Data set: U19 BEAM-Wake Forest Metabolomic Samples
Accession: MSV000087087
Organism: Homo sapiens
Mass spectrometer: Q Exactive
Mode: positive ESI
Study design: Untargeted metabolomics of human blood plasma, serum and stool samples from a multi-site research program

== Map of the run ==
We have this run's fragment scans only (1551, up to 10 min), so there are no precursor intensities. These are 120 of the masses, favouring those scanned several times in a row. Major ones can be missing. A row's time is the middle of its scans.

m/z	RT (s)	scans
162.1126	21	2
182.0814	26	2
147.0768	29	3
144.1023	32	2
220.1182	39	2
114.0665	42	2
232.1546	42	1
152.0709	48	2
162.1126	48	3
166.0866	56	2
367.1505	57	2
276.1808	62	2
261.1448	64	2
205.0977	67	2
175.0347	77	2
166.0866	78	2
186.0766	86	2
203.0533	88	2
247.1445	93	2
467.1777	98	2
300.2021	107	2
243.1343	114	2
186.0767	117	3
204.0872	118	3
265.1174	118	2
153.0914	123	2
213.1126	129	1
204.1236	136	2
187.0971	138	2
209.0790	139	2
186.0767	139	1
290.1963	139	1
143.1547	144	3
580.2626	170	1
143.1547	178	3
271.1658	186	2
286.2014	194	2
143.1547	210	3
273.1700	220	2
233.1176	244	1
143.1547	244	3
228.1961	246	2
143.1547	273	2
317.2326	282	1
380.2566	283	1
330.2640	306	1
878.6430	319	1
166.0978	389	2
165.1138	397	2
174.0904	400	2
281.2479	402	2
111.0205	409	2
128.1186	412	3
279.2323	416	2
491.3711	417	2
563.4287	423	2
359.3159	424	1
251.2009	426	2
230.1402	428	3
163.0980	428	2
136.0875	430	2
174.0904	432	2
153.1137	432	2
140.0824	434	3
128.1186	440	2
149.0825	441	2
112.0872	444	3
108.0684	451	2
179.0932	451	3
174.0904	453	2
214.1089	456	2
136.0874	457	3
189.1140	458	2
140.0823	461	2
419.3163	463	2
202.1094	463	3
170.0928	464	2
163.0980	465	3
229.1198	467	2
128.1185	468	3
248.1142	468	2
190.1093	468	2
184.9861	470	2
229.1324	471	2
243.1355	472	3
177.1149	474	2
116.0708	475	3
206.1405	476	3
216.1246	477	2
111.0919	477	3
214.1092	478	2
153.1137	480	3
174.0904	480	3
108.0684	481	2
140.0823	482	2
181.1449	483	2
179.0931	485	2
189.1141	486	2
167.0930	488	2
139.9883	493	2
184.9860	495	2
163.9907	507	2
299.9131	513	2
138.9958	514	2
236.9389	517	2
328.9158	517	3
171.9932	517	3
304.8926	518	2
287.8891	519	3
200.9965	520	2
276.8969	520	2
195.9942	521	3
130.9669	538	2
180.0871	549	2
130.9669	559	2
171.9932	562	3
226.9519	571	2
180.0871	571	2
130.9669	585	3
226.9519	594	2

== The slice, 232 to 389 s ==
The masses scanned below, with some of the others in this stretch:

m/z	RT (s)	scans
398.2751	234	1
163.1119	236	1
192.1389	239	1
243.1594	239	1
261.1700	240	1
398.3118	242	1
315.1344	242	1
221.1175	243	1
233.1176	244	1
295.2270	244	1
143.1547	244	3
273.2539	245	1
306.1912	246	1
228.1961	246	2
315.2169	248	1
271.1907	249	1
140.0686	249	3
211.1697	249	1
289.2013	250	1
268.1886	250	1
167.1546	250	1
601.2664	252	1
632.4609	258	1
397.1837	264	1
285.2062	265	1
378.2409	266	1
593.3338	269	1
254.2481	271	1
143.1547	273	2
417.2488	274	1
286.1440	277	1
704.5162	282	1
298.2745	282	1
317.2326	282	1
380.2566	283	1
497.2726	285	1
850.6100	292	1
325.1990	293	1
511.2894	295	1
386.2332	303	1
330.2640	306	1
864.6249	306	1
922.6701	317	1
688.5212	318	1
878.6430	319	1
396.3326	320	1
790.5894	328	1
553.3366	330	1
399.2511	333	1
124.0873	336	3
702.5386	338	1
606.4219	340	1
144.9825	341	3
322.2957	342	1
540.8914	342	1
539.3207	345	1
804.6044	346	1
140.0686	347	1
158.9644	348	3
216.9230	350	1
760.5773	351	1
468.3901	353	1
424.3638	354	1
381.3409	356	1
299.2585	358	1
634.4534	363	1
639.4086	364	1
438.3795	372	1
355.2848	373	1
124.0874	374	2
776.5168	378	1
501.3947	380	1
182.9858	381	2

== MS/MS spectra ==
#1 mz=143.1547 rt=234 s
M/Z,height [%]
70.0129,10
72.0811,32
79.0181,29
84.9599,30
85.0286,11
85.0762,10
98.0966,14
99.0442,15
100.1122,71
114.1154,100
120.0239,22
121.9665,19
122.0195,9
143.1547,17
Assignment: Likely formula C8H18N2 ([M+H]+, ion C8H19N2+). Confidence 0.84.
Annotated peaks:
- m/z 72.0811 C4H10N+ (loss of C4H9N)
- m/z 85.0762 C4H9N2+ (loss of C4H10)
- m/z 98.0966 C6H12N+ (loss of C2H7N)
- m/z 100.1122 C6H14N+ (loss of C2H5N)
- m/z 143.1547 precursor

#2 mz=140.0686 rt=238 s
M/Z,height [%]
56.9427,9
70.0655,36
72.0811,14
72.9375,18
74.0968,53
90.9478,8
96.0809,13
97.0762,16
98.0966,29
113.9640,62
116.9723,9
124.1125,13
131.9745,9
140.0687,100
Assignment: Tentative composition C5H11NNaO2+. The call may need more than this one scan.

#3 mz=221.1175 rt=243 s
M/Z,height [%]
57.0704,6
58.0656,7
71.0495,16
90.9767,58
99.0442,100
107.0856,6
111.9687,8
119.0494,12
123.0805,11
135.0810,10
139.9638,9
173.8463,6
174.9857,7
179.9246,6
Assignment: Likely formula C13H16O3 ([M+H]+, ion C13H17O3+). Confidence 0.82.
Annotated peaks:
- m/z 57.0704 C4H9+ (loss of C9H8O3)
- m/z 71.0495 C4H7O+ (loss of C9H10O2)
- m/z 99.0442 C5H7O2+ (loss of C8H10O)
- m/z 107.0856 C8H11+ (loss of C5H6O3)
- m/z 119.0494 C8H7O+ (loss of C5H10O2)
- m/z 123.0805 C8H11O+ (loss of C5H6O2)
- m/z 135.0810 C9H11O+ (loss of C4H6O2)

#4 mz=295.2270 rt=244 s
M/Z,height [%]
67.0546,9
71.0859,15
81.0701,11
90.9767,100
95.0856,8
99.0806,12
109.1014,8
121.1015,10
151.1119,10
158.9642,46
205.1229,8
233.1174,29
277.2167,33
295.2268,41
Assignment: Likely formula C18H30O3 ([M+H]+, ion C18H31O3+). Much of the strong signal is not assigned to this ion.

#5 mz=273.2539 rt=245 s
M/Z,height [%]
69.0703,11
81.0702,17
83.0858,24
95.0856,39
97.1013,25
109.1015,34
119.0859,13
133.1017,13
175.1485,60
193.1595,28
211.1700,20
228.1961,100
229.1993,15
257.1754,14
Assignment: Tentative composition C15H33N2O2+. The call may need more than this one scan. Confidence 0.80.
Annotated peaks:
- m/z 69.0703 C5H9+
- m/z 81.0702 C6H9+
- m/z 83.0858 C6H11+ (loss of C9H22N2O2)
- m/z 95.0856 C7H11+
- m/z 97.1013 C7H13+ (loss of C8H20N2O2)
- m/z 109.1015 C8H13+
- m/z 119.0859 C9H11+
- m/z 133.1017 C10H13+
- m/z 228.1961 C13H26NO2+ (loss of C2H7N)

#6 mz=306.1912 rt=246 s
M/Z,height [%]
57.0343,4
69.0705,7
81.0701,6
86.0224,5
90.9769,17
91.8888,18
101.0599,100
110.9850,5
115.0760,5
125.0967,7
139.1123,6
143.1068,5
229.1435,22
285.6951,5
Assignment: Likely formula C14H24O6 ([M+NH4]+, ion C14H28NO6+). Confidence 0.70.
Annotated peaks:
- m/z 57.0343 C3H5O+
- m/z 69.0705 C5H9+
- m/z 81.0701 C6H9+
- m/z 101.0599 C5H9O2+
- m/z 115.0760 C6H11O2+ (loss of C8H17NO4)
- m/z 125.0967 C8H13O+ (loss of C6H15NO5)
- m/z 139.1123 C9H15O+ (loss of C5H13NO5)
- m/z 143.1068 C8H15O2+ (loss of C6H13NO4)
- m/z 229.1435 C12H21O4+ (loss of C2H7NO2)

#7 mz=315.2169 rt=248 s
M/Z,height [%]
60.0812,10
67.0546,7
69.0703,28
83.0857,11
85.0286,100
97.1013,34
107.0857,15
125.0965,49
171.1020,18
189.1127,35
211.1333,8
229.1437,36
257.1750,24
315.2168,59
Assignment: Tentative composition C17H31O5+. Confidence 0.54.
Annotated peaks:
- m/z 67.0546 C5H7+
- m/z 69.0703 C5H9+
- m/z 83.0857 C6H11+
- m/z 85.0286 C4H5O2+
- m/z 97.1013 C7H13+
- m/z 107.0857 C8H11+
- m/z 125.0965 C8H13O+ (loss of C9H18O4)
- m/z 171.1020 C9H15O3+ (loss of C8H16O2)
- m/z 189.1127 C9H17O4+ (loss of C8H14O)
- m/z 211.1333 C12H19O3+ (loss of C5H12O2)
- m/z 229.1437 C12H21O4+ (loss of C5H10O)
- m/z 257.1750 C14H25O4+ (loss of C3H6O)
- m/z 315.2168 precursor

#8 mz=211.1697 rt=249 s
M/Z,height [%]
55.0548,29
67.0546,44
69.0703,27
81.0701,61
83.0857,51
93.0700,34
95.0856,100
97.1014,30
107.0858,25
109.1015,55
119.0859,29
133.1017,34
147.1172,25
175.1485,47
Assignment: Likely the lipid FA 13:1;O (C13H24O3, [M+H-H2O]+). Confidence 0.73.
Annotated peaks:
- m/z 55.0548 C4H7+ (loss of C9H16O2)
- m/z 67.0546 C5H7+ (loss of C8H16O2)
- m/z 69.0703 C5H9+ (loss of C8H14O2)
- m/z 81.0701 C6H9+ (loss of C7H14O2)
- m/z 83.0857 C6H11+ (loss of C7H12O2)
- m/z 93.0700 C7H9+ (loss of C6H14O2)
- m/z 95.0856 C7H11+ (loss of C6H12O2)
- m/z 97.1014 C7H13+ (loss of C6H10O2)
- m/z 107.0858 C8H11+ (loss of C5H12O2)
- m/z 109.1015 C8H13+ (loss of C5H10O2)
- m/z 133.1017 C10H13+
- m/z 147.1172 C11H15+
- m/z 175.1485 C13H19+ (loss of 2 H2O)

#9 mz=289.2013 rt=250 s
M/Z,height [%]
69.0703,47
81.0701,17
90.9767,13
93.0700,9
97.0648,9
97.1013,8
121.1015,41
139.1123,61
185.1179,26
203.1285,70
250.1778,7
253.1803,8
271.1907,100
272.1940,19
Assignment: Tentatively neopentyl glycol sebacate, CC(C)(CO)COC(=O)CCCCCCCCC(=O)O (C15H28O5, [M+H]+). Confidence 0.50.
Annotated peaks:
- m/z 69.0703 C5H9+
- m/z 81.0701 C6H9+
- m/z 93.0700 C7H9+
- m/z 97.0648 C6H9O+ (loss of C9H20O4)
- m/z 97.1013 C7H13+ (loss of C8H16O5)
- m/z 121.1015 C9H13+
- m/z 139.1123 C9H15O+ (loss of C6H14O4)
- m/z 185.1179 C10H17O3+ (loss of C5H12O2)
- m/z 203.1285 C10H19O4+ (loss of C5H10O)
- m/z 253.1803 C15H25O3+ (loss of 2 H2O)
- m/z 271.1907 C15H27O4+ (loss of H2O)
Possible structures for C15H28O5 [M+H]+ (probability):
- neopentyl glycol sebacate, CC(C)(CO)COC(=O)CCCCCCCCC(=O)O (50%)
- 10-(5-hydroxypentoxy)-10-oxodecanoic acid, O=C(O)CCCCCCCCC(=O)OCCCCCO (4%)
- 10-(4-hydroxypentoxy)-10-oxodecanoic acid, CC(O)CCCOC(=O)CCCCCCCCC(=O)O (4%)
- something else (42%)

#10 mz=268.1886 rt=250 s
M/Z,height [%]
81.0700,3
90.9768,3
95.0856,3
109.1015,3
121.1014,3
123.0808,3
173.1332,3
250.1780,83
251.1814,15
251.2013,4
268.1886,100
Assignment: Tentative formulas, best first: C13H27NNaO3+, score 0.29. Mass differences fit H2O to 250.1780.

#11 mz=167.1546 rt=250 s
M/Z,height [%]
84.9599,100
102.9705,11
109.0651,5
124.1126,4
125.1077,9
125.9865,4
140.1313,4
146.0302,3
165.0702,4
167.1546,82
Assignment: Tentative composition C10H19N2+. The call may need more than this one scan.

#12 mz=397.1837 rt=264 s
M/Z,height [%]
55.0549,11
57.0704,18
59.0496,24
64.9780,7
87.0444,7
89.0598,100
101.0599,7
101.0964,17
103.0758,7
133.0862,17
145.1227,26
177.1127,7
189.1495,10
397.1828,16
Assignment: Likely formula C18H30O8 ([M+Na]+, ion C18H30NaO8+). Another ion of the same compound would help confirm this. Confidence 0.75.
Annotated peaks:
- m/z 55.0549 C4H7+
- m/z 57.0704 C4H9+
- m/z 59.0496 C3H7O+
- m/z 87.0444 C4H7O2+
- m/z 89.0598 C4H9O2+
- m/z 101.0599 C5H9O2+
- m/z 101.0964 C6H13O+
- m/z 103.0758 C5H11O2+
- m/z 133.0862 C6H13O3+
- m/z 145.1227 C8H17O2+
- m/z 177.1127 C8H17O4+
- m/z 189.1495 C10H21O3+
- m/z 397.1828 precursor

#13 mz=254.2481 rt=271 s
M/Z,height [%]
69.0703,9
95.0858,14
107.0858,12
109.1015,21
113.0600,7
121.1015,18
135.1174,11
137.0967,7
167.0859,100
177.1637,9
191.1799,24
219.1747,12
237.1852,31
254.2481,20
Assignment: Tentative composition C16H32NO+. Another ion of the same compound would help confirm this. Much of the strong signal is not assigned to this ion.

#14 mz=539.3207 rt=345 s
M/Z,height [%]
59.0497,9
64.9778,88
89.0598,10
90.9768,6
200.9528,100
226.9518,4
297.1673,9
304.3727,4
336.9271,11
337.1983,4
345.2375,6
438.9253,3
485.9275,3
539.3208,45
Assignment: Tentative composition C27H48NaO9+. Another ion of the same compound would help confirm this. Much of the strong signal is not assigned to this ion.

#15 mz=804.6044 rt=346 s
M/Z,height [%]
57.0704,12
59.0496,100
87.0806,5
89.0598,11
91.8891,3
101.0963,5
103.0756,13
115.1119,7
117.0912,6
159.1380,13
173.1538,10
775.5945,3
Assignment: Tentative composition C40H86NO14+. Confidence 0.62.
Annotated peaks:
- m/z 57.0704 C4H9+
- m/z 59.0496 C3H7O+
- m/z 87.0806 C5H11O+
- m/z 89.0598 C4H9O2+
- m/z 101.0963 C6H13O+
- m/z 103.0756 C5H11O2+
- m/z 115.1119 C7H15O+
- m/z 117.0912 C6H13O2+
- m/z 159.1380 C9H19O2+
- m/z 173.1538 C10H21O2+

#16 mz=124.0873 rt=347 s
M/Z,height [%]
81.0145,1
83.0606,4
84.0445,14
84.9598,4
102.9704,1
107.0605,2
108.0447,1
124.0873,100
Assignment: Tentative composition C6H10N3+.

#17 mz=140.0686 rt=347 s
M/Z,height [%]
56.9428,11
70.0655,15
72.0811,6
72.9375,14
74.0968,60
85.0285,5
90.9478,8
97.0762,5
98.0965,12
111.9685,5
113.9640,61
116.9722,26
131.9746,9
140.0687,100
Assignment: By mass alone: 72.0811 C4H10N+, 70.0655 C4H8N+. Often a marker: 70.0655 (proline immonium); isomers are possible.

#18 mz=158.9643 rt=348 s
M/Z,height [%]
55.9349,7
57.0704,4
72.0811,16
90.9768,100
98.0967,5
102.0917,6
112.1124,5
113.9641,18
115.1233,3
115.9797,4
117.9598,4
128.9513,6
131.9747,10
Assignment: Likely salt cluster ion. This scan alone may not settle the call. Confidence 0.78.

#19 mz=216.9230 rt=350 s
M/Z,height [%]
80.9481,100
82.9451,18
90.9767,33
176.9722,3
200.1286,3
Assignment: Probably not a sample metabolite as such: salt cluster ion, C2O2ClF3Na3+. Confidence 0.97.

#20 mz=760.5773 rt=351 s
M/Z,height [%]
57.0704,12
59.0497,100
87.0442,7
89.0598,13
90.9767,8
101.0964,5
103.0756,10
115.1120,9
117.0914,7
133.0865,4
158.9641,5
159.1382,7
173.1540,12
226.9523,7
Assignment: Likely formula C38H78O13 ([M+NH4]+, ion C38H82NO13+). Confidence 0.71.
Annotated peaks:
- m/z 57.0704 C4H9+
- m/z 59.0497 C3H7O+
- m/z 87.0442 C4H7O2+
- m/z 89.0598 C4H9O2+
- m/z 101.0964 C6H13O+
- m/z 103.0756 C5H11O2+
- m/z 115.1120 C7H15O+
- m/z 117.0914 C6H13O2+
- m/z 133.0865 C6H13O3+
- m/z 159.1382 C9H19O2+
- m/z 173.1540 C10H21O2+

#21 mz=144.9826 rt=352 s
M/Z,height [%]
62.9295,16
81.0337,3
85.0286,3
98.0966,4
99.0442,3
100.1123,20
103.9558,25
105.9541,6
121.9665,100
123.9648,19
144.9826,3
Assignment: Likely inorganic or metal-containing ion. Confidence 0.80.

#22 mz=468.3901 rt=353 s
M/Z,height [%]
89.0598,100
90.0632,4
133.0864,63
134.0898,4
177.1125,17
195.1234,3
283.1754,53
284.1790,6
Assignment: Likely formula C24H50O7 ([M+NH4]+, ion C24H54NO7+). Confidence 0.89. Class: Organooxygen compounds.
Annotated peaks:
- m/z 283.1754 C12H27O7+ (loss of C12H27N)
Possible structures for C24H50O7 [M+NH4]+ (probability):
- Hexaethylene glycol monododecyl ether, CCCCCCCCCCCCOCCOCCOCCOCCOCCOCCO (15%)
- CCCCCCCCCCC(C)OCCOCCOCCOCCOCCOCCO (in silico) (5%)
- CCCCCCCC(CCCC)OCCOCCOCCOCCOCCOCCO (4%)
- something else (76%)

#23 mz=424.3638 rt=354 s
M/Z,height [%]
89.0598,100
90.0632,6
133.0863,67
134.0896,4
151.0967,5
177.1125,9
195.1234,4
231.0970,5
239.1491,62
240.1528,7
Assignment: [M+NH4]+ of C22H46O6; probably Laureth-5, CCCCCCCCCCCCOCCOCCOCCOCCOCCO or a near isomer. Confidence 0.78. Class: Organooxygen compounds.
Annotated peaks:
- m/z 151.0967 C6H15O4+
- m/z 195.1234 C8H19O5+
- m/z 239.1491 C10H23O6+ (loss of C12H27N)
Possible structures for C22H46O6 [M+NH4]+ (probability):
- Laureth-5, CCCCCCCCCCCCOCCOCCOCCOCCOCCO (49%)
- CCCCCCCCCCC(C)OCCOCCOCCOCCOCCO (17%)
- CCCCCCCCCC(CC)OCCOCCOCCOCCOCCO (9%)
- CCCCCCCC(CCCC)OCCOCCOCCOCCOCCO (4%)
- something else (21%)

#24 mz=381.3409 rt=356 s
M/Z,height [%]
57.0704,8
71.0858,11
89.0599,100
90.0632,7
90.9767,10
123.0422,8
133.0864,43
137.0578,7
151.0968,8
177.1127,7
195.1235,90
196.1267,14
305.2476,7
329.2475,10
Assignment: Tentatively 3,6,9,12-Tetraoxatetracosan-1-ol, CCCCCCCCCCCCOCCOCCOCCOCCO or a related isomer (C20H42O5, [M+NH4]+). What was isolated is the M+1 isotope of that ion. Confidence 0.68.

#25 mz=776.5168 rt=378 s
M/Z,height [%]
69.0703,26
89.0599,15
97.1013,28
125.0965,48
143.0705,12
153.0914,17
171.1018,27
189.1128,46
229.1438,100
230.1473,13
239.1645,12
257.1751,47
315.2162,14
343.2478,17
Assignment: Likely formula C40H70O13 ([M+NH4]+, ion C40H74NO13+). Confidence 0.79.
Annotated peaks:
- m/z 69.0703 C5H9+
- m/z 89.0599 C4H9O2+
- m/z 97.1013 C7H13+
- m/z 125.0965 C8H13O+
- m/z 143.0705 C7H11O3+
- m/z 153.0914 C9H13O2+
- m/z 171.1018 C9H15O3+
- m/z 189.1128 C9H17O4+
- m/z 229.1438 C12H21O4+
- m/z 239.1645 C14H23O3+
- m/z 257.1751 C14H25O4+
- m/z 343.2478 C19H35O5+

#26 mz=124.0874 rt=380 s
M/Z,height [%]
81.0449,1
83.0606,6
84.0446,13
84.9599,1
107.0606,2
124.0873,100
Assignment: Tentative composition C6H10N3+.

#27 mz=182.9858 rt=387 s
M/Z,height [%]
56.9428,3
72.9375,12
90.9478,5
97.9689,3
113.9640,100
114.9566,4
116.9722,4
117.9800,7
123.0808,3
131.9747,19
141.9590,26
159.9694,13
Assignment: Likely inorganic or metal-containing ion. Confidence 0.80.

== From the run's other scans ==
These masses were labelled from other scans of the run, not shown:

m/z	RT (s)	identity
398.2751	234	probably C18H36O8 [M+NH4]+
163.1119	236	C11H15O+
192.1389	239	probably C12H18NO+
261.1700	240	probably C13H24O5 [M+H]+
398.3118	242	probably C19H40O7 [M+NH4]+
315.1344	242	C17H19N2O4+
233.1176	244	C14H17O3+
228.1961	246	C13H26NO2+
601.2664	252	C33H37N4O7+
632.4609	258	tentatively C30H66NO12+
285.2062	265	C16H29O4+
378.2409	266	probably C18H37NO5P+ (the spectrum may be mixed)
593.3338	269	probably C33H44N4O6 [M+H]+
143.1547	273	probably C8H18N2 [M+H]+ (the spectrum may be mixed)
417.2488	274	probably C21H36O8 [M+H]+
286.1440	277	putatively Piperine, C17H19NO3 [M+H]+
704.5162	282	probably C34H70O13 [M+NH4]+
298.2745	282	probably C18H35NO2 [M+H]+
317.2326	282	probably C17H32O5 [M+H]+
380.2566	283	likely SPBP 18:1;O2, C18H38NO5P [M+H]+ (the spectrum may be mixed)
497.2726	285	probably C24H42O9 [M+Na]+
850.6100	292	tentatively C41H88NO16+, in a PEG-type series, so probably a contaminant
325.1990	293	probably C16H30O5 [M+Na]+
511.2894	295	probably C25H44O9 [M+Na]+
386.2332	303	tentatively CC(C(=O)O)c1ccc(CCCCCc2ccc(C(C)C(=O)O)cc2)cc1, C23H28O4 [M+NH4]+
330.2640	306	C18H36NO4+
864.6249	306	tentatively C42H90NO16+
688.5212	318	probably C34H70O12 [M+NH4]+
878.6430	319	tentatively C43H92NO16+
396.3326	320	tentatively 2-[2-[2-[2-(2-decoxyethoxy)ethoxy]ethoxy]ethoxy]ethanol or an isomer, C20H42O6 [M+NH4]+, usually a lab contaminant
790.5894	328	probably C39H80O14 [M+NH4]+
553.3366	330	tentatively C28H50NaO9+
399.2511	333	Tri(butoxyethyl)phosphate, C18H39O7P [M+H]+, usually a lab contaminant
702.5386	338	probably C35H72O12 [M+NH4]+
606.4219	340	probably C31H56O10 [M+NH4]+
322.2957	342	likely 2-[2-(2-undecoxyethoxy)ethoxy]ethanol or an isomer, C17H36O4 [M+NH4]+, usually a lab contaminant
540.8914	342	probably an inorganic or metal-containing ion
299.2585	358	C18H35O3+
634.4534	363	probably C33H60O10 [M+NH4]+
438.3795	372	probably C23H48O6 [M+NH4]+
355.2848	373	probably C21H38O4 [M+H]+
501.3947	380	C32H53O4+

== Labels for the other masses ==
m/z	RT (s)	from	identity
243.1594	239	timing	probably [M+H-H2O]+ of the molecule that gives 261.1700 (C13H24O5)
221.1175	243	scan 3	probably C13H16O3 [M+H]+
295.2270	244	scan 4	probably C18H30O3 [M+H]+ (the spectrum may be mixed)
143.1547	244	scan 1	probably C8H18N2 [M+H]+
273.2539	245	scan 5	tentatively C15H33N2O2+
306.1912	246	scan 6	probably C14H24O6 [M+NH4]+
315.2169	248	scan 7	tentatively C17H31O5+
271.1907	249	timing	probably [M+H-H2O]+ of the molecule that gives 289.2013 (tentatively neopentyl glycol sebacate), usually a lab contaminant
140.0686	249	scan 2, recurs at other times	tentatively C5H11NNaO2+ (perhaps background, or a peak's tail)
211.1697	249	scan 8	likely FA 13:1;O, C13H24O3 [M+H-H2O]+
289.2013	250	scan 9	tentatively neopentyl glycol sebacate, C15H28O5 [M+H]+, usually a lab contaminant
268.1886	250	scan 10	not assigned
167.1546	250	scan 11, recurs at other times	tentatively C10H19N2+ (perhaps background, or a peak's tail)
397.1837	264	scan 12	probably C18H30O8 [M+Na]+
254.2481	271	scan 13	tentatively C16H32NO+ (the spectrum may be mixed)
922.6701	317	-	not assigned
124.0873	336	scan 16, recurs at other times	tentatively C6H10N3+ (perhaps background, or a peak's tail)
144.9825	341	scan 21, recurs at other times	probably an inorganic or metal-containing ion (perhaps background, or a peak's tail)
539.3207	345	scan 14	tentatively C27H48NaO9+ (the spectrum may be mixed)
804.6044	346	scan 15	tentatively C40H86NO14+
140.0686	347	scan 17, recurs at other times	not assigned (perhaps background, or a peak's tail)
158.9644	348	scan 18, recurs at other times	probably a salt cluster ion (perhaps background, or a peak's tail)
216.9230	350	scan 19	probably a salt cluster ion
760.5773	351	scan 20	probably C38H78O13 [M+NH4]+
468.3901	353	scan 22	probably C24H50O7 [M+NH4]+
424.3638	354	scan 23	likely Laureth-5 or an isomer, C22H46O6 [M+NH4]+, usually a lab contaminant
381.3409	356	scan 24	perhaps an isotope peak of C20H46NO5+
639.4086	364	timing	probably [M+Na]+ of the molecule that gives 634.4534 (C33H60O10)
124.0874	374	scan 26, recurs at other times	tentatively C6H10N3+ (perhaps background, or a peak's tail)
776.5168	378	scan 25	probably C40H70O13 [M+NH4]+
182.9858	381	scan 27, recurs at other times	probably an inorganic or metal-containing ion (perhaps background, or a peak's tail)

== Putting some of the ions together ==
- At 240 s, 2 masses probably come from one molecule, C13H24O5: 261.1700 [M+H]+ and 243.1594 [M+H-H2O]+.
- At 250 s, 2 masses probably come from one molecule, tentatively neopentyl glycol sebacate (C15H28O5), usually a lab contaminant: 289.2013 [M+H]+ and 271.1907 [M+H-H2O]+.
- At 363 s, 2 masses probably come from one molecule, C33H60O10: 634.4534 [M+NH4]+ and 639.4086 [M+Na]+.